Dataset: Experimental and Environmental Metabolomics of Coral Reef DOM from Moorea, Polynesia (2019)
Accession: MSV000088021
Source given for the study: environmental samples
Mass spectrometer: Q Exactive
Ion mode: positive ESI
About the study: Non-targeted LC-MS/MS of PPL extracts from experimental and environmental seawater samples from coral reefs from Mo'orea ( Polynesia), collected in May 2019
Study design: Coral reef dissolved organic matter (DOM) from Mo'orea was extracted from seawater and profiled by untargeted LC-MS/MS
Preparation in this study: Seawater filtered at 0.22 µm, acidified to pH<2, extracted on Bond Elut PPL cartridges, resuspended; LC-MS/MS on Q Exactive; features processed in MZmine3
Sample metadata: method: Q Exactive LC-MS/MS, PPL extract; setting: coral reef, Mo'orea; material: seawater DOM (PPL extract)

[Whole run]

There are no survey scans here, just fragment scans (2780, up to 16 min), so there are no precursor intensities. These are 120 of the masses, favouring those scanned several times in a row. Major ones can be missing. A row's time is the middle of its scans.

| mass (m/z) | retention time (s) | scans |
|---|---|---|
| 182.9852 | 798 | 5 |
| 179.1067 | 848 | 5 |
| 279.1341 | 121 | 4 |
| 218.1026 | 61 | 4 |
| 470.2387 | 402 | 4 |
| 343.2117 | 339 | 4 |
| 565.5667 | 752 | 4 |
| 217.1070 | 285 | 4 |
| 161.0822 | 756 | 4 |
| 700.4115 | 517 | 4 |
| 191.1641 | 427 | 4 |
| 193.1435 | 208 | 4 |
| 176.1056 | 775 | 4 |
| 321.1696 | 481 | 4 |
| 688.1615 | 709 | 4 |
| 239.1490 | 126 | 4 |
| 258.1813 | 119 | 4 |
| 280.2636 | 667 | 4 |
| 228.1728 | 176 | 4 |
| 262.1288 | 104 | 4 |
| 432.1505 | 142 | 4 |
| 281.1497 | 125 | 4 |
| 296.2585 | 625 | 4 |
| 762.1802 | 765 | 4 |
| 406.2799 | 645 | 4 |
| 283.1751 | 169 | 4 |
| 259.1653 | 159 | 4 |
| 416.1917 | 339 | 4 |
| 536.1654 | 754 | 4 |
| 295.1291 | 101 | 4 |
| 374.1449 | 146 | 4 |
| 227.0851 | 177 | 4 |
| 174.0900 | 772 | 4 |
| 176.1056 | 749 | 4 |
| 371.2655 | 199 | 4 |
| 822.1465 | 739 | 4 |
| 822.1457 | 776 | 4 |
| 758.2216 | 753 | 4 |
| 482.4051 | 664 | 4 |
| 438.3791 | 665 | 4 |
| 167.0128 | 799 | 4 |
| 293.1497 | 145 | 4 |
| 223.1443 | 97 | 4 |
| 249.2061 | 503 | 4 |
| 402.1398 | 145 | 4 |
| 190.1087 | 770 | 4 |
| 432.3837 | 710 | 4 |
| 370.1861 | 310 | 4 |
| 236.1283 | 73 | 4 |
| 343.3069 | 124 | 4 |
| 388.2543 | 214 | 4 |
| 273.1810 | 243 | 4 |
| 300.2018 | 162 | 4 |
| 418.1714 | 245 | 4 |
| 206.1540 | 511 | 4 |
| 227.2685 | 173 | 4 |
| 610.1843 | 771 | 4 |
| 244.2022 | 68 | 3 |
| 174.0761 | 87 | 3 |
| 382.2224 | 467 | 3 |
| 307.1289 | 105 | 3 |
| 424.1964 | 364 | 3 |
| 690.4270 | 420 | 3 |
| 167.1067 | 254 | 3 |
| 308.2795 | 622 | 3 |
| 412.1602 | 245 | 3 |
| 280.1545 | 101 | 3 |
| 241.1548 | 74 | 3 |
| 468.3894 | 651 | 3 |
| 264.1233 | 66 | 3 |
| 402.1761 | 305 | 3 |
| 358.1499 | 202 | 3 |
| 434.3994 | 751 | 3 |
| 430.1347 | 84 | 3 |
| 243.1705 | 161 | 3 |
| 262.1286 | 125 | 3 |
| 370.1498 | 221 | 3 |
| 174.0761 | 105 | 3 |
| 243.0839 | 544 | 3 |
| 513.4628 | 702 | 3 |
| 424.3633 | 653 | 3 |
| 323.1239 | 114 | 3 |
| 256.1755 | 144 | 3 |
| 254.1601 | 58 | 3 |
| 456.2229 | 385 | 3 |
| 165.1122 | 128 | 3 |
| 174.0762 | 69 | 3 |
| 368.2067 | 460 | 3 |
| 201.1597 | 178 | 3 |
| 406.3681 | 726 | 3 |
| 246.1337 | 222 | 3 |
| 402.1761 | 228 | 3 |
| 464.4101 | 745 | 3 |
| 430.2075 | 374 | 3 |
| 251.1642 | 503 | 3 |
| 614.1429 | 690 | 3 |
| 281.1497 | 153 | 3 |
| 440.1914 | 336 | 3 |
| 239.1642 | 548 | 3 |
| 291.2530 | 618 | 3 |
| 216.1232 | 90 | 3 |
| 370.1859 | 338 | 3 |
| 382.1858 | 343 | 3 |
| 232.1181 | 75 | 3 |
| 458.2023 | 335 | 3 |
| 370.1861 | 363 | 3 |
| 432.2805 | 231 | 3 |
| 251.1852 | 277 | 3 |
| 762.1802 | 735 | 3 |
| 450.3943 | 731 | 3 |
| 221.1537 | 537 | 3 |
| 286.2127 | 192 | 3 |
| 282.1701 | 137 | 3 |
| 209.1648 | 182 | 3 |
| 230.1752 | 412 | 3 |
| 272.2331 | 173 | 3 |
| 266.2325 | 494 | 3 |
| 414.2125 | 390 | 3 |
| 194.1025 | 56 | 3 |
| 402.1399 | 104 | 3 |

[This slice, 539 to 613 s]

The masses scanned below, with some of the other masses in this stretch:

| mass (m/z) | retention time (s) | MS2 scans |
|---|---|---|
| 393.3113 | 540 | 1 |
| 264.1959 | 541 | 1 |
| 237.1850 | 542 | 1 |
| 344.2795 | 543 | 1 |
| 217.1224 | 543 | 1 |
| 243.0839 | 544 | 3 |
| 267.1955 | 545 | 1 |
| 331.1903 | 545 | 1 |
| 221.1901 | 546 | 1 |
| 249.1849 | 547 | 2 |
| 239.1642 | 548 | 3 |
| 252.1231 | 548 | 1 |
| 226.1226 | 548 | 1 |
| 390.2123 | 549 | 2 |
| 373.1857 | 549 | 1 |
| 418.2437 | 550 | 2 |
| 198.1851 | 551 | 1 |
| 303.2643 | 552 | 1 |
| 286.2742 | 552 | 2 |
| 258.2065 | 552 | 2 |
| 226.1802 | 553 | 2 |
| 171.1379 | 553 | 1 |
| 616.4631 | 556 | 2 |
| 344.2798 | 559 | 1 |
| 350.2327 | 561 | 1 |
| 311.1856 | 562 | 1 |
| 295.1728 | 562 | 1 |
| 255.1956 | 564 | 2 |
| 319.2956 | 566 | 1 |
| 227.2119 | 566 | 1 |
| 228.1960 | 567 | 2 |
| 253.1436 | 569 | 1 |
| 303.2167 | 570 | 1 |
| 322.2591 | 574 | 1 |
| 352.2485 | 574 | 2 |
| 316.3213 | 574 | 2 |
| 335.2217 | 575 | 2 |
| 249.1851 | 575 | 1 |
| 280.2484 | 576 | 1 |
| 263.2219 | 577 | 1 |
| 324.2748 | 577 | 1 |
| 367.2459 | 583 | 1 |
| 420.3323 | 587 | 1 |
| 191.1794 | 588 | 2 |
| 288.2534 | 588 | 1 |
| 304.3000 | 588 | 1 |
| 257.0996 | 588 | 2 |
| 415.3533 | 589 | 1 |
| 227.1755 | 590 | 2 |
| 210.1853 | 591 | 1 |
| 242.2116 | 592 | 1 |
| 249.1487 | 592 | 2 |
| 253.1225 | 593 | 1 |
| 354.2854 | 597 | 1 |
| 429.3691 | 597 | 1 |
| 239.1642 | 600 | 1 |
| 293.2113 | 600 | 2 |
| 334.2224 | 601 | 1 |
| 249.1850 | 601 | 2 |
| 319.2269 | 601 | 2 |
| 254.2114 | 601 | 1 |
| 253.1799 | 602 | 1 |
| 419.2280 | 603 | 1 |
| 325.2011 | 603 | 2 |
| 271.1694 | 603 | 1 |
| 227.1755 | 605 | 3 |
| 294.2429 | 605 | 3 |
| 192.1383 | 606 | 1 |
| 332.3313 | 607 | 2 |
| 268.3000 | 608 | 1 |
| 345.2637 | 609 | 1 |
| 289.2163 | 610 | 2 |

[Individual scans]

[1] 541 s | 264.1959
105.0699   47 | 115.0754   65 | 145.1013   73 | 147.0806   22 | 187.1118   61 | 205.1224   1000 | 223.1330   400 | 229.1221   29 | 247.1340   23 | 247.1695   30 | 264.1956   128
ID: The ion is C16H26NO2+. (p = 0.96).
Fragment ions:
  105.0699 = C8H9+
  115.0754 = C6H11O2+
  145.1013 = C11H13+
  187.1118 = C13H15O+
  205.1224 = C13H17O2+ (C3H9N lost)
  264.1956 = C16H26NO2+ precursor

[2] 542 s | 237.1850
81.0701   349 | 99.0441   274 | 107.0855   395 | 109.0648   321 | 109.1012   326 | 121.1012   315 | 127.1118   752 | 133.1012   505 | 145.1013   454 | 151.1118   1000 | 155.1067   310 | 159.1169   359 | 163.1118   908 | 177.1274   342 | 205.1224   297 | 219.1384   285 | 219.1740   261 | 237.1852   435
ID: The ion is C15H25O2+. (p = 1.00).
Fragment ions:
  81.0701 = C6H9+
  99.0441 = C5H7O2+
  107.0855 = C8H11+
  109.0648 = C7H9O+
  109.1012 = C8H13+
  121.1012 = C9H13+
  127.1118 = C8H15O+
  133.1012 = C10H13+
  151.1118 = C10H15O+ (C5H10O lost)
  155.1067 = C9H15O2+ (C6H10 lost)
  159.1169 = C12H15+
  163.1118 = C11H15O+ (C4H10O lost)
  177.1274 = C12H17O+ (C3H8O lost)
  219.1740 = C15H23O+ (H2O lost)
  237.1852 = C15H25O2+ precursor

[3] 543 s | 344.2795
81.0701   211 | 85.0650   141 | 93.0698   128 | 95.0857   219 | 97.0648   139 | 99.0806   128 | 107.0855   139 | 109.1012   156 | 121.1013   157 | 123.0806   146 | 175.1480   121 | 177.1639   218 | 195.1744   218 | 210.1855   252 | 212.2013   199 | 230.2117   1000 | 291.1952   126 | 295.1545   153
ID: The ion is C19H38NO4+. (p = 0.96).
Fragment ions:
  81.0701 = C6H9+
  85.0650 = C5H9O+
  93.0698 = C7H9+
  95.0857 = C7H11+
  97.0648 = C6H9O+
  99.0806 = C6H11O+
  107.0855 = C8H11+
  109.1012 = C8H13+
  121.1013 = C9H13+
  123.0806 = C8H11O+
  175.1480 = C13H19+
  177.1639 = C13H21+
  195.1744 = C13H23O+
  210.1855 = C13H24NO+
  212.2013 = C13H26NO+
  230.2117 = C13H28NO2+

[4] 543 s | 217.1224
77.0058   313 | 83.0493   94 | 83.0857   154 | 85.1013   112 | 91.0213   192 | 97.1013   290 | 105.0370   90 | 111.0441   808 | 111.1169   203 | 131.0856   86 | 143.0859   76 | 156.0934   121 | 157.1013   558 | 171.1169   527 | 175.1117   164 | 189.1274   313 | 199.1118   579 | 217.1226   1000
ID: The ion is C14H17O2+. (p = 0.99).
Fragment ions:
  83.0493 = C5H7O+
  83.0857 = C6H11+
  85.1013 = C6H13+
  97.1013 = C7H13+
  111.0441 = C6H7O2+
  131.0856 = C10H11+ (C4H6O2 lost)
  143.0859 = C11H11+ (C3H6O2 lost)
  156.0934 = C12H12+•
  157.1013 = C12H13+ (C2H4O2 lost)
  171.1169 = C13H15+ (CH2O2 lost)
  175.1117 = C12H15O+ (C2H2O lost)
  189.1274 = C13H17O+ (CO lost)
  199.1118 = C14H15O+ (H2O lost)
  217.1226 = C14H17O2+ precursor

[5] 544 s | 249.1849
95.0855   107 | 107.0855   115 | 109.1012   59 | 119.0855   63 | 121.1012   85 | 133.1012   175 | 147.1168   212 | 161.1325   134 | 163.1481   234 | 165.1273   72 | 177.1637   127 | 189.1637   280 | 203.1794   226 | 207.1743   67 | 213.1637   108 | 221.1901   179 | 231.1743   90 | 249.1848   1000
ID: The ion is C16H25O2+. (p = 1.00).
Fragment ions:
  95.0855 = C7H11+
  107.0855 = C8H11+
  109.1012 = C8H13+
  119.0855 = C9H11+
  121.1012 = C9H13+
  133.1012 = C10H13+
  147.1168 = C11H15+
  161.1325 = C12H17+ (C4H8O2 lost)
  163.1481 = C12H19+ (C4H6O2 lost)
  165.1273 = C11H17O+ (C5H8O lost)
  177.1637 = C13H21+ (C3H4O2 lost)
  189.1637 = C14H21+ (C2H4O2 lost)
  203.1794 = C15H23+ (CH2O2 lost)
  207.1743 = C14H23O+ (C2H2O lost)
  213.1637 = C16H21+ (2 H2O lost)
  221.1901 = C15H25O+ (CO lost)
  231.1743 = C16H23O+ (H2O lost)
  249.1848 = C16H25O2+ precursor

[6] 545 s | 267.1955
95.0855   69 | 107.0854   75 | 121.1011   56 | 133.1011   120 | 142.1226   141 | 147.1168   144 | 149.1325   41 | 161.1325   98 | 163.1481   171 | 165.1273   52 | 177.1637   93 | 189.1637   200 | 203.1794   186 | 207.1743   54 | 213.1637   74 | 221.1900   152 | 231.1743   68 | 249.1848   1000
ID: Likely formula C16H26O3 ([M+H]+, ion C16H27O3+). (p = 0.96).
Fragment ions:
  95.0855 = C7H11+
  107.0854 = C8H11+
  121.1011 = C9H13+
  133.1011 = C10H13+
  147.1168 = C11H15+
  149.1325 = C11H17+
  161.1325 = C12H17+
  163.1481 = C12H19+
  165.1273 = C11H17O+
  177.1637 = C13H21+ (C3H6O3 lost)
  189.1637 = C14H21+ (C2H6O3 lost)
  203.1794 = C15H23+ (CH2O2 + H2O lost)
  207.1743 = C14H23O+ (C2H4O2 lost)
  213.1637 = C16H21+ (3 H2O lost)
  221.1900 = C15H25O+ (CH2O2 lost)
  231.1743 = C16H23O+ (2 H2O lost)
  249.1848 = C16H25O2+ (H2O lost)

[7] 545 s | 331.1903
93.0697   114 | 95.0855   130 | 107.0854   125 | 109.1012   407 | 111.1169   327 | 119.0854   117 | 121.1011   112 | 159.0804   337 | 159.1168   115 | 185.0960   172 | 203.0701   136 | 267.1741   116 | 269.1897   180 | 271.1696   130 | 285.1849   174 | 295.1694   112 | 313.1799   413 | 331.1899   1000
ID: The ion is C20H27O4+. (p = 1.00).
Fragment ions:
  93.0697 = C7H9+
  95.0855 = C7H11+
  107.0854 = C8H11+
  109.1012 = C8H13+
  111.1169 = C8H15+
  119.0854 = C9H11+
  121.1011 = C9H13+
  159.0804 = C11H11O+
  159.1168 = C12H15+
  185.0960 = C13H13O+
  203.0701 = C12H11O3+
  267.1741 = C19H23O+ (CH2O2 + H2O lost)
  269.1897 = C19H25O+ (CH2O3 lost)
  271.1696 = C18H23O2+ (C2H4O2 lost)
  285.1849 = C19H25O2+ (CH2O2 lost)
  295.1694 = C20H23O2+ (2 H2O lost)
  313.1799 = C20H25O3+ (H2O lost)
  331.1899 = C20H27O4+ precursor

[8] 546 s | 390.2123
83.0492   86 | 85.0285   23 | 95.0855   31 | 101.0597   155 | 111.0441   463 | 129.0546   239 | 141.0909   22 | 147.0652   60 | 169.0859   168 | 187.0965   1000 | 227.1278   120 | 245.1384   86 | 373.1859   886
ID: The ion is C18H32NO8+. (p = 1.00). Likely class: Carboxylic acids and derivatives.
Fragment ions:
  83.0492 = C5H7O+
  101.0597 = C5H9O2+
  111.0441 = C6H7O2+
  129.0546 = C6H9O3+
  147.0652 = C6H11O4+
  169.0859 = C9H13O3+
  187.0965 = C9H15O4+
  227.1278 = C12H19O4+
  245.1384 = C12H21O5+
  373.1859 = C18H29O8+ (NH3 lost)

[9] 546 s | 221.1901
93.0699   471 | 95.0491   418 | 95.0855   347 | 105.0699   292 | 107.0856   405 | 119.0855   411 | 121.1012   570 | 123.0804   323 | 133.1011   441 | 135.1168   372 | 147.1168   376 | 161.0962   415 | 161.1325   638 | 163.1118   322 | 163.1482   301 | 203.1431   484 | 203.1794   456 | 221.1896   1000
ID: The ion is C15H25O+. (p = 1.00).
Fragment ions:
  93.0699 = C7H9+
  95.0491 = C6H7O+
  95.0855 = C7H11+
  105.0699 = C8H9+
  107.0856 = C8H11+
  119.0855 = C9H11+
  121.1012 = C9H13+
  123.0804 = C8H11O+ (C7H14 lost)
  133.1011 = C10H13+ (C5H12O lost)
  135.1168 = C10H15+ (C5H10O lost)
  147.1168 = C11H15+ (C4H10O lost)
  161.1325 = C12H17+ (C3H8O lost)
  163.1118 = C11H15O+ (C4H10 lost)
  163.1482 = C12H19+ (C3H6O lost)
  203.1794 = C15H23+ (H2O lost)
  221.1896 = C15H25O+ precursor

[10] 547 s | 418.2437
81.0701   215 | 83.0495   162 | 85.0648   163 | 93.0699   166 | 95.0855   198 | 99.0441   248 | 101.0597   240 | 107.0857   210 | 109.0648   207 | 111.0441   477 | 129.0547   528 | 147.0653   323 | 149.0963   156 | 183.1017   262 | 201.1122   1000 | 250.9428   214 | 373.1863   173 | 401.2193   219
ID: The ion is C20H36NO8+. (p = 1.00).
Fragment ions:
  81.0701 = C6H9+
  83.0495 = C5H7O+
  85.0648 = C5H9O+
  93.0699 = C7H9+
  95.0855 = C7H11+
  99.0441 = C5H7O2+
  101.0597 = C5H9O2+
  107.0857 = C8H11+
  109.0648 = C7H9O+
  111.0441 = C6H7O2+
  129.0547 = C6H9O3+
  147.0653 = C6H11O4+
  149.0963 = C10H13O+
  183.1017 = C10H15O3+
  201.1122 = C10H17O4+
  373.1863 = C18H29O8+ (C2H7N lost)

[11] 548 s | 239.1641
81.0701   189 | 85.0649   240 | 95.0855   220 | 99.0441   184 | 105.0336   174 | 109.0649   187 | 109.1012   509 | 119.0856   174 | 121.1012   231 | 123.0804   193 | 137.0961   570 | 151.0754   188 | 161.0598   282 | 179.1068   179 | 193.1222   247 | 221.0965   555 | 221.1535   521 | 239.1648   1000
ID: Likely formula C14H22O3 ([M+H]+, ion C14H23O3+). (p = 0.93).
Fragment ions:
  81.0701 = C6H9+
  85.0649 = C5H9O+
  95.0855 = C7H11+
  99.0441 = C5H7O2+
  105.0336 = C7H5O+
  109.0649 = C7H9O+
  109.1012 = C8H13+
  119.0856 = C9H11+
  121.1012 = C9H13+
  123.0804 = C8H11O+
  137.0961 = C9H13O+
  151.0754 = C9H11O2+ (C5H12O lost)
  179.1068 = C11H15O2+ (C3H8O lost)
  193.1222 = C12H17O2+ (C2H6O lost)
  221.1535 = C14H21O2+ (H2O lost)
  239.1648 = C14H23O3+ precursor

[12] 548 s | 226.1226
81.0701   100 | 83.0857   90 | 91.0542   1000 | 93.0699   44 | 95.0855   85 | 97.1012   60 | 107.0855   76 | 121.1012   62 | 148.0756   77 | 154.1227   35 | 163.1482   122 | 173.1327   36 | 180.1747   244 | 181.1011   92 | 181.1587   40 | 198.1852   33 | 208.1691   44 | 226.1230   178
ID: The ion is C15H16NO+. (p = 0.91).
Fragment ions:
  81.0701 = C6H9+
  83.0857 = C6H11+
  91.0542 = C7H7+
  93.0699 = C7H9+
  95.0855 = C7H11+
  107.0855 = C8H11+
  121.1012 = C9H13+
  148.0756 = C9H10NO+ (C6H6 lost)
  181.1011 = C14H13+ (CH3NO lost)
  226.1230 = C15H16NO+ precursor

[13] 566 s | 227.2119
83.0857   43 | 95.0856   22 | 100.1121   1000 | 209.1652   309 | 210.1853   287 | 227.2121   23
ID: Likely formula C13H26N2O ([M+H]+, ion C13H27N2O+). (p = 0.84).
Fragment ions:
  83.0857 = C6H11+
  100.1121 = C6H14N+
  210.1853 = C13H24NO+ (NH3 lost)
  227.2121 = C13H27N2O+ precursor

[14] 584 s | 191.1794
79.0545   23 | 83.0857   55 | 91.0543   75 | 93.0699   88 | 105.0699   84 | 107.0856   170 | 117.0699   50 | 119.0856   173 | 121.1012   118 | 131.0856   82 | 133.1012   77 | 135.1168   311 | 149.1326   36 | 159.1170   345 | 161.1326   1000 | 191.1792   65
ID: The ion is C14H23+. May be an in-source fragment. (p = 1.00).
Fragment ions:
  83.0857 = C6H11+
  91.0543 = C7H7+
  93.0699 = C7H9+ (C7H14 lost)
  105.0699 = C8H9+ (C6H14 lost)
  107.0856 = C8H11+ (C6H12 lost)
  119.0856 = C9H11+ (C5H12 lost)
  121.1012 = C9H13+ (C5H10 lost)
  133.1012 = C10H13+ (C4H10 lost)
  135.1168 = C10H15+ (C4H8 lost)
  161.1326 = C12H17+ (C2H6 lost)
  191.1792 = C14H23+ precursor

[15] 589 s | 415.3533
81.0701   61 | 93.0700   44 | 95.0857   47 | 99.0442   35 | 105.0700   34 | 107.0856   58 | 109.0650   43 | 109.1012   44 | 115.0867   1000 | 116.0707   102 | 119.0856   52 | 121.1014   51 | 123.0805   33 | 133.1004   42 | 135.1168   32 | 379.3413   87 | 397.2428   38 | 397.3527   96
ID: Likely formula C23H46N2O4 ([M+H]+, ion C23H47N2O4+). (p = 0.94). Likely class: Carboxylic acids and derivatives.
Candidates for C23H46N2O4 [M+H]+, with the chance of each:
  3-hydroxyoctadecanoyl ornithine, CCCCCCCCCCCCCCCC(O)CC(=O)NC(CCCN)C(=O)O: 0.11
  not listed: 0.89
Fragment ions:
  81.0701 = C6H9+
  93.0700 = C7H9+
  95.0857 = C7H11+
  107.0856 = C8H11+
  109.0650 = C7H9O+
  109.1012 = C8H13+
  115.0867 = C5H11N2O+
  116.0707 = C5H10NO2+
  119.0856 = C9H11+
  121.1014 = C9H13+
  133.1004 = C10H13+

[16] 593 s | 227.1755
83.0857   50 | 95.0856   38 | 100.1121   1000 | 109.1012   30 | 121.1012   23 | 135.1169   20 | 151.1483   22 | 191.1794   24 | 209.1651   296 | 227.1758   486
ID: The ion is C12H23N2O2+. (p = 1.00).
Fragment ions:
  83.0857 = C6H11+
  100.1121 = C6H14N+
  209.1651 = C12H21N2O+ (H2O lost)
  227.1758 = C12H23N2O2+ precursor

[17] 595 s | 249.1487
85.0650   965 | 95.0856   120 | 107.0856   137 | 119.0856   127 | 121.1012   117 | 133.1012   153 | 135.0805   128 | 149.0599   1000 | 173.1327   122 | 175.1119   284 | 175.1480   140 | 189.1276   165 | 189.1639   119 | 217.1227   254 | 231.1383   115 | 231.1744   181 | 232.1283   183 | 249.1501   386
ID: The ion is C15H21O3+. (p = 1.00).
Fragment ions:
  85.0650 = C5H9O+
  95.0856 = C7H11+
  107.0856 = C8H11+
  119.0856 = C9H11+
  121.1012 = C9H13+
  133.1012 = C10H13+
  135.0805 = C9H11O+
  149.0599 = C9H9O2+
  173.1327 = C13H17+ (C2H4O3 lost)
  175.1119 = C12H15O+ (C3H6O2 lost)
  175.1480 = C13H19+ (C2H2O3 lost)
  189.1276 = C13H17O+ (C2H4O2 lost)
  217.1227 = C14H17O2+ (CH4O lost)
  231.1383 = C15H19O2+ (H2O lost)
  249.1501 = C15H21O3+ precursor

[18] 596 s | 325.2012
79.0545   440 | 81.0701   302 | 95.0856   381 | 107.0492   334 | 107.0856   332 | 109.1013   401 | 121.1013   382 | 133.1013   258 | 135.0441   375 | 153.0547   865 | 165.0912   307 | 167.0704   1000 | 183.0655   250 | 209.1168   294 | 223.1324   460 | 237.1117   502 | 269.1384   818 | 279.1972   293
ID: The ion is C18H29O5+. (p = 0.99).
Fragment ions:
  79.0545 = C6H7+
  81.0701 = C6H9+
  95.0856 = C7H11+
  107.0492 = C7H7O+
  107.0856 = C8H11+
  109.1013 = C8H13+
  121.1013 = C9H13+
  133.1013 = C10H13+
  135.0441 = C8H7O2+
  153.0547 = C8H9O3+
  165.0912 = C10H13O2+
  167.0704 = C9H11O3+
  183.0655 = C9H11O4+
  209.1168 = C12H17O3+
  223.1324 = C13H19O3+
  237.1117 = C13H17O4+ (C5H12O lost)
  269.1384 = C14H21O5+ (C4H8 lost)

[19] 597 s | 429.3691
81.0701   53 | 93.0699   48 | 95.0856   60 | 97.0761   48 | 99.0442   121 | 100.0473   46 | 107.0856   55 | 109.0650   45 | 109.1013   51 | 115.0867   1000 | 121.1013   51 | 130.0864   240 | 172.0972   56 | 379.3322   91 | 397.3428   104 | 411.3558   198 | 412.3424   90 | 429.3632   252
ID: Likely formula C24H48N2O4 ([M+H]+, ion C24H49N2O4+). (p = 0.96).
Fragment ions:
  81.0701 = C6H9+
  93.0699 = C7H9+
  95.0856 = C7H11+
  97.0761 = C5H9N2+
  99.0442 = C5H7O2+
  107.0856 = C8H11+
  109.0650 = C7H9O+
  109.1013 = C8H13+
  115.0867 = C5H11N2O+
  121.1013 = C9H13+
  130.0864 = C6H12NO2+
  172.0972 = C8H14NO3+
  379.3322 = C23H43N2O2+
  397.3428 = C23H45N2O3+ (CH4O lost)
  412.3424 = C24H46NO4+ (NH3 lost)

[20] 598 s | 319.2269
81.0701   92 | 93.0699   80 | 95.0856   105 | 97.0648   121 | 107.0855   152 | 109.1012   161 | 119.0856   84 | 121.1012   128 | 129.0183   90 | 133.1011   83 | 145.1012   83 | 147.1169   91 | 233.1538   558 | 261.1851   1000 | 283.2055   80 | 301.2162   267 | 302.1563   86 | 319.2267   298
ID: The ion is C20H31O3+. (p = 1.00).
Fragment ions:
  81.0701 = C6H9+
  93.0699 = C7H9+
  95.0856 = C7H11+
  97.0648 = C6H9O+
  107.0855 = C8H11+
  109.1012 = C8H13+
  119.0856 = C9H11+
  121.1012 = C9H13+
  133.1011 = C10H13+
  145.1012 = C11H13+
  147.1169 = C11H15+
  233.1538 = C15H21O2+ (C5H10O lost)
  261.1851 = C17H25O2+ (C3H6O lost)
  283.2055 = C20H27O+ (2 H2O lost)
  301.2162 = C20H29O2+ (H2O lost)
  319.2267 = C20H31O3+ precursor

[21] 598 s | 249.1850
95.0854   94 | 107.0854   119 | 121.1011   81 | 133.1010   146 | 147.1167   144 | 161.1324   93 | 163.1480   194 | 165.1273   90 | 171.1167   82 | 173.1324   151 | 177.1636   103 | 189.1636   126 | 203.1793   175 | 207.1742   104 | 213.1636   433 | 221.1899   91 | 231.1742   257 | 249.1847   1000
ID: The ion is C16H25O2+. (p = 1.00).
Fragment ions:
  95.0854 = C7H11+
  107.0854 = C8H11+
  121.1011 = C9H13+
  133.1010 = C10H13+
  147.1167 = C11H15+
  161.1324 = C12H17+ (C4H8O2 lost)
  163.1480 = C12H19+ (C4H6O2 lost)
  165.1273 = C11H17O+ (C5H8O lost)
  171.1167 = C13H15+
  173.1324 = C13H17+ (C3H8O2 lost)
  177.1636 = C13H21+ (C3H4O2 lost)
  189.1636 = C14H21+ (C2H4O2 lost)
  203.1793 = C15H23+ (CH2O2 lost)
  207.1742 = C14H23O+ (C2H2O lost)
  213.1636 = C16H21+ (2 H2O lost)
  221.1899 = C15H25O+ (CO lost)
  231.1742 = C16H23O+ (H2O lost)
  249.1847 = C16H25O2+ precursor

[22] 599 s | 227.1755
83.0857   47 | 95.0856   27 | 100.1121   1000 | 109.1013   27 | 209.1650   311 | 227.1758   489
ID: The ion is C12H23N2O2+. (p = 1.00).
Fragment ions:
  83.0857 = C6H11+
  100.1121 = C6H14N+
  209.1650 = C12H21N2O+ (H2O lost)
  227.1758 = C12H23N2O2+ precursor

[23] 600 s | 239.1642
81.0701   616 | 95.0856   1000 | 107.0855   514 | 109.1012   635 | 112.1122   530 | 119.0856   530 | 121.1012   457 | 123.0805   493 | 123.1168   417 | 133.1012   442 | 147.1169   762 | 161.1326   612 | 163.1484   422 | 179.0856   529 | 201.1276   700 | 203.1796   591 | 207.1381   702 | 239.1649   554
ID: The ion is C14H23O3+. (p = 0.99).
Fragment ions:
  81.0701 = C6H9+
  95.0856 = C7H11+
  107.0855 = C8H11+
  109.1012 = C8H13+
  119.0856 = C9H11+
  121.1012 = C9H13+
  123.0805 = C8H11O+
  123.1168 = C9H15+
  133.1012 = C10H13+
  147.1169 = C11H15+ (C3H8O3 lost)
  161.1326 = C12H17+ (C2H6O3 lost)
  163.1484 = C12H19+ (C2H4O3 lost)
  207.1381 = C13H19O2+ (CH4O lost)
  239.1649 = C14H23O3+ precursor

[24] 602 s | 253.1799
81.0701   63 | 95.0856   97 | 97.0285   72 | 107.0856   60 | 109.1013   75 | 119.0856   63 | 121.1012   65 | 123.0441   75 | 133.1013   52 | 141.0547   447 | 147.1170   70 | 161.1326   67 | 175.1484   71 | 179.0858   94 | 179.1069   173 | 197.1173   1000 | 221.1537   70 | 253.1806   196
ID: The ion is C15H25O3+. (p = 1.00).
Fragment ions:
  81.0701 = C6H9+
  95.0856 = C7H11+
  97.0285 = C5H5O2+
  107.0856 = C8H11+
  109.1013 = C8H13+
  119.0856 = C9H11+
  121.1012 = C9H13+
  123.0441 = C7H7O2+
  133.1013 = C10H13+
  141.0547 = C7H9O3+
  147.1170 = C11H15+
  161.1326 = C12H17+ (C3H8O3 lost)
  175.1484 = C13H19+ (C2H6O3 lost)
  179.1069 = C11H15O2+ (C4H10O lost)
  197.1173 = C11H17O3+ (C4H8 lost)
  221.1537 = C14H21O2+ (CH4O lost)
  253.1806 = C15H25O3+ precursor

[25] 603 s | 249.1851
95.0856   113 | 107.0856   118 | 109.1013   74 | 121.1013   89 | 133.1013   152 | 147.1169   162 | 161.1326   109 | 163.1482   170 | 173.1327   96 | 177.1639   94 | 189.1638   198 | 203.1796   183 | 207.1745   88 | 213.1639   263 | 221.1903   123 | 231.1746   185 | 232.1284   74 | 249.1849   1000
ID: The ion is C16H25O2+. (p = 1.00).
Fragment ions:
  95.0856 = C7H11+
  107.0856 = C8H11+
  109.1013 = C8H13+
  121.1013 = C9H13+
  133.1013 = C10H13+
  147.1169 = C11H15+
  161.1326 = C12H17+ (C4H8O2 lost)
  163.1482 = C12H19+ (C4H6O2 lost)
  173.1327 = C13H17+ (C3H8O2 lost)
  177.1639 = C13H21+ (C3H4O2 lost)
  189.1638 = C14H21+ (C2H4O2 lost)
  203.1796 = C15H23+ (CH2O2 lost)
  207.1745 = C14H23O+ (C2H2O lost)
  213.1639 = C16H21+ (2 H2O lost)
  221.1903 = C15H25O+ (CO lost)
  231.1746 = C16H23O+ (H2O lost)
  249.1849 = C16H25O2+ precursor

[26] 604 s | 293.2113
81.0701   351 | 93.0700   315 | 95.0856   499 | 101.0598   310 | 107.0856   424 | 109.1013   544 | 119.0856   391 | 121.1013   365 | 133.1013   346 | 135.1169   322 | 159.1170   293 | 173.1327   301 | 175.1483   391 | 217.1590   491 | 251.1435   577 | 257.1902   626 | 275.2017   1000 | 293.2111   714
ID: The ion is C18H29O3+. (p = 1.00).
Fragment ions:
  81.0701 = C6H9+
  93.0700 = C7H9+
  95.0856 = C7H11+
  101.0598 = C5H9O2+
  107.0856 = C8H11+
  109.1013 = C8H13+
  119.0856 = C9H11+
  121.1013 = C9H13+
  133.1013 = C10H13+
  135.1169 = C10H15+
  159.1170 = C12H15+
  173.1327 = C13H17+
  175.1483 = C13H19+
  217.1590 = C15H21O+ (C3H8O2 lost)
  257.1902 = C18H25O+ (2 H2O lost)
  275.2017 = C18H27O2+ (H2O lost)
  293.2111 = C18H29O3+ precursor

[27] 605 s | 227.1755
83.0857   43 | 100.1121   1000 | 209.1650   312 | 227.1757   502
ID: The ion is C12H23N2O2+. (p = 1.00).
Fragment ions:
  83.0857 = C6H11+
  100.1121 = C6H14N+
  209.1650 = C12H21N2O+ (H2O lost)
  227.1757 = C12H23N2O2+ precursor

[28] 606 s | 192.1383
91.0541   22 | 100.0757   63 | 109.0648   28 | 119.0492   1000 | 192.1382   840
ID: The ion is C12H18NO+. (p = 1.00). Likely class: Benzene and substituted derivatives.
Fragment ions:
  100.0757 = C5H10NO+ (C7H8 lost)
  119.0492 = C8H7O+ (C4H11N lost)
  192.1382 = C12H18NO+ precursor

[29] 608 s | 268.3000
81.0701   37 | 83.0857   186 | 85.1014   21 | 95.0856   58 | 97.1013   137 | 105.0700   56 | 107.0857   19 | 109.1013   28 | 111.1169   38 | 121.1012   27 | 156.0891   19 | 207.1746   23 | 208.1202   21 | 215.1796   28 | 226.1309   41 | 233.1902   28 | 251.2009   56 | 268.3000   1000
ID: The ion is C18H38N+. (p = 0.99).
Fragment ions:
  81.0701 = C6H9+
  83.0857 = C6H11+
  85.1014 = C6H13+
  95.0856 = C7H11+
  97.1013 = C7H13+
  109.1013 = C8H13+
  111.1169 = C8H15+
  268.3000 = C18H38N+ precursor

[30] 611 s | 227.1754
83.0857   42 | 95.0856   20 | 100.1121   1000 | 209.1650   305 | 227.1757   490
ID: The ion is C12H23N2O2+. (p = 1.00).
Fragment ions:
  83.0857 = C6H11+
  100.1121 = C6H14N+
  209.1650 = C12H21N2O+ (H2O lost)
  227.1757 = C12H23N2O2+ precursor

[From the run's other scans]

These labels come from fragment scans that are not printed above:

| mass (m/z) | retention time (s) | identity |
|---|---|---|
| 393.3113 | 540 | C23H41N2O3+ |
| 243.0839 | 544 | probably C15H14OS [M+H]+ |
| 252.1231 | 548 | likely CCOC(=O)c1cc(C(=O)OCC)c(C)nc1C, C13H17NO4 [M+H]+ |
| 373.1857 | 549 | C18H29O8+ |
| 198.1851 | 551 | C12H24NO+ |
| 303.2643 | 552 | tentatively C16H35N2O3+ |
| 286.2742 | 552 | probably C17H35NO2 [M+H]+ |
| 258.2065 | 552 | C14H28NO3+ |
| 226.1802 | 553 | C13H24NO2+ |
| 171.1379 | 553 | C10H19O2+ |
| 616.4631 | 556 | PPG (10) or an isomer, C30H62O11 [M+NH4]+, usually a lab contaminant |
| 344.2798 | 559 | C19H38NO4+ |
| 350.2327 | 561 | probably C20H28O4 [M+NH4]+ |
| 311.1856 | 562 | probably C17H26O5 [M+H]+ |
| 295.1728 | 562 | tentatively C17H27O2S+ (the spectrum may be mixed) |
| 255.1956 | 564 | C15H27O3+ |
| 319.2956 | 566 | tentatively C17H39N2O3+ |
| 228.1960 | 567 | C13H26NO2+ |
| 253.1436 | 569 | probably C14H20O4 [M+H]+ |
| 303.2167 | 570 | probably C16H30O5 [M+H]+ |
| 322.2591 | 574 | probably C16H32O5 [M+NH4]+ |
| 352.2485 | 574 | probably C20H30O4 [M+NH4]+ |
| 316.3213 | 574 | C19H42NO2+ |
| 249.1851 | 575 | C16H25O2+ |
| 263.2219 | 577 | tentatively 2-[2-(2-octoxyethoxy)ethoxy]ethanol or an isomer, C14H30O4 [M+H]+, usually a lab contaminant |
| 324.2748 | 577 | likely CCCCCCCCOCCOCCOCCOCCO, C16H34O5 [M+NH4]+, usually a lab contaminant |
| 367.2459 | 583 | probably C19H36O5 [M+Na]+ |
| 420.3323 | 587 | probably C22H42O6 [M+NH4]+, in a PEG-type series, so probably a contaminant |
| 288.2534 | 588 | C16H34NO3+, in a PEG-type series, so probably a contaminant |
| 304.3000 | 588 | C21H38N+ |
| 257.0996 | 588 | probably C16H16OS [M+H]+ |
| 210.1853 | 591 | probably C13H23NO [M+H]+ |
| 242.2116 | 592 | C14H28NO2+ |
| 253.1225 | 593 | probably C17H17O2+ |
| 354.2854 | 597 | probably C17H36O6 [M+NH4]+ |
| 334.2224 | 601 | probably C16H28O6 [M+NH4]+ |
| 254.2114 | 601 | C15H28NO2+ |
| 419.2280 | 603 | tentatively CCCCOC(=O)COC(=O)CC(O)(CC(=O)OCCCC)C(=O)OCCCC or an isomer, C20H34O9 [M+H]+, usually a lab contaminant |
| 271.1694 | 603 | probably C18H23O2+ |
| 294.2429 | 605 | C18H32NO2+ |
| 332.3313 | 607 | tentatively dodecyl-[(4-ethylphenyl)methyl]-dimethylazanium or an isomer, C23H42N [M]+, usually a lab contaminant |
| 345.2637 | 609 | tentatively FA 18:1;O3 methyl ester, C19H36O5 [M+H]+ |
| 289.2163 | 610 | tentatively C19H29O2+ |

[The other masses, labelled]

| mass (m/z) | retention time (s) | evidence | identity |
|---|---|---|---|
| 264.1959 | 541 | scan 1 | C16H26NO2+ |
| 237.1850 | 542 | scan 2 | C15H25O2+ |
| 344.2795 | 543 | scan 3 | C19H38NO4+ |
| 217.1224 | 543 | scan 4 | C14H17O2+ |
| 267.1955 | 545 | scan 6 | probably C16H26O3 [M+H]+ |
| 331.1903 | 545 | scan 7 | C20H27O4+ |
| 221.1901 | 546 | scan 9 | C15H25O+ |
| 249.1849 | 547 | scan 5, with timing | probably [M+H-H2O]+ of the molecule that gives 267.1955 (C16H26O3) |
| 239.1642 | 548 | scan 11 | probably C14H22O3 [M+H]+ |
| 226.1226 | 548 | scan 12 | C15H16NO+ |
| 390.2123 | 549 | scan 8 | C18H32NO8+ |
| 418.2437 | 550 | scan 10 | C20H36NO8+ |
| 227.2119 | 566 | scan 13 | probably C13H26N2O [M+H]+ |
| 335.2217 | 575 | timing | probably [M+H]+ of the molecule that gives 352.2485 (C20H30O4) |
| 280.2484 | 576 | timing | probably [M+NH4]+ of the molecule that gives 263.2219 (tentatively 2-[2-(2-octoxyethoxy)ethoxy]ethanol or an isomer), usually a lab contaminant |
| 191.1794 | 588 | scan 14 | C14H23+ |
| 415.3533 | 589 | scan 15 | probably C23H46N2O4 [M+H]+ |
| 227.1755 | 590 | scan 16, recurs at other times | C12H23N2O2+ (perhaps background, or a peak's tail) |
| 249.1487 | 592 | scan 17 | C15H21O3+ |
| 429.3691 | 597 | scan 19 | probably C24H48N2O4 [M+H]+ |
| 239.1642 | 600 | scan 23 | C14H23O3+ |
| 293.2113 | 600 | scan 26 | C18H29O3+ |
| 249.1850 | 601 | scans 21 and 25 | C16H25O2+ |
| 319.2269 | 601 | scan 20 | C20H31O3+ |
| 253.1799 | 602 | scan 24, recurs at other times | C15H25O3+ (perhaps background, or a peak's tail) |
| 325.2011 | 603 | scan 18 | C18H29O5+ |
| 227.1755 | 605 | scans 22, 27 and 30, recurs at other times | C12H23N2O2+ (perhaps background, or a peak's tail) |
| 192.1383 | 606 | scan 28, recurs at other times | C12H18NO+ (perhaps background, or a peak's tail) |
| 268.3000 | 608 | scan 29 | C18H38N+ |

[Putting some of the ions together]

- At 545 s, 2 masses probably come from one molecule, C16H26O3: 267.1955 [M+H]+ and 249.1849 [M+H-H2O]+.
- At 574 s, 2 masses probably come from one molecule, C20H30O4: 352.2485 [M+NH4]+ and 335.2217 [M+H]+.
- At 577 s, 2 masses probably come from one molecule, tentatively 2-[2-(2-octoxyethoxy)ethoxy]ethanol or an isomer (C14H30O4), usually a lab contaminant: 263.2219 [M+H]+ and 280.2484 [M+NH4]+.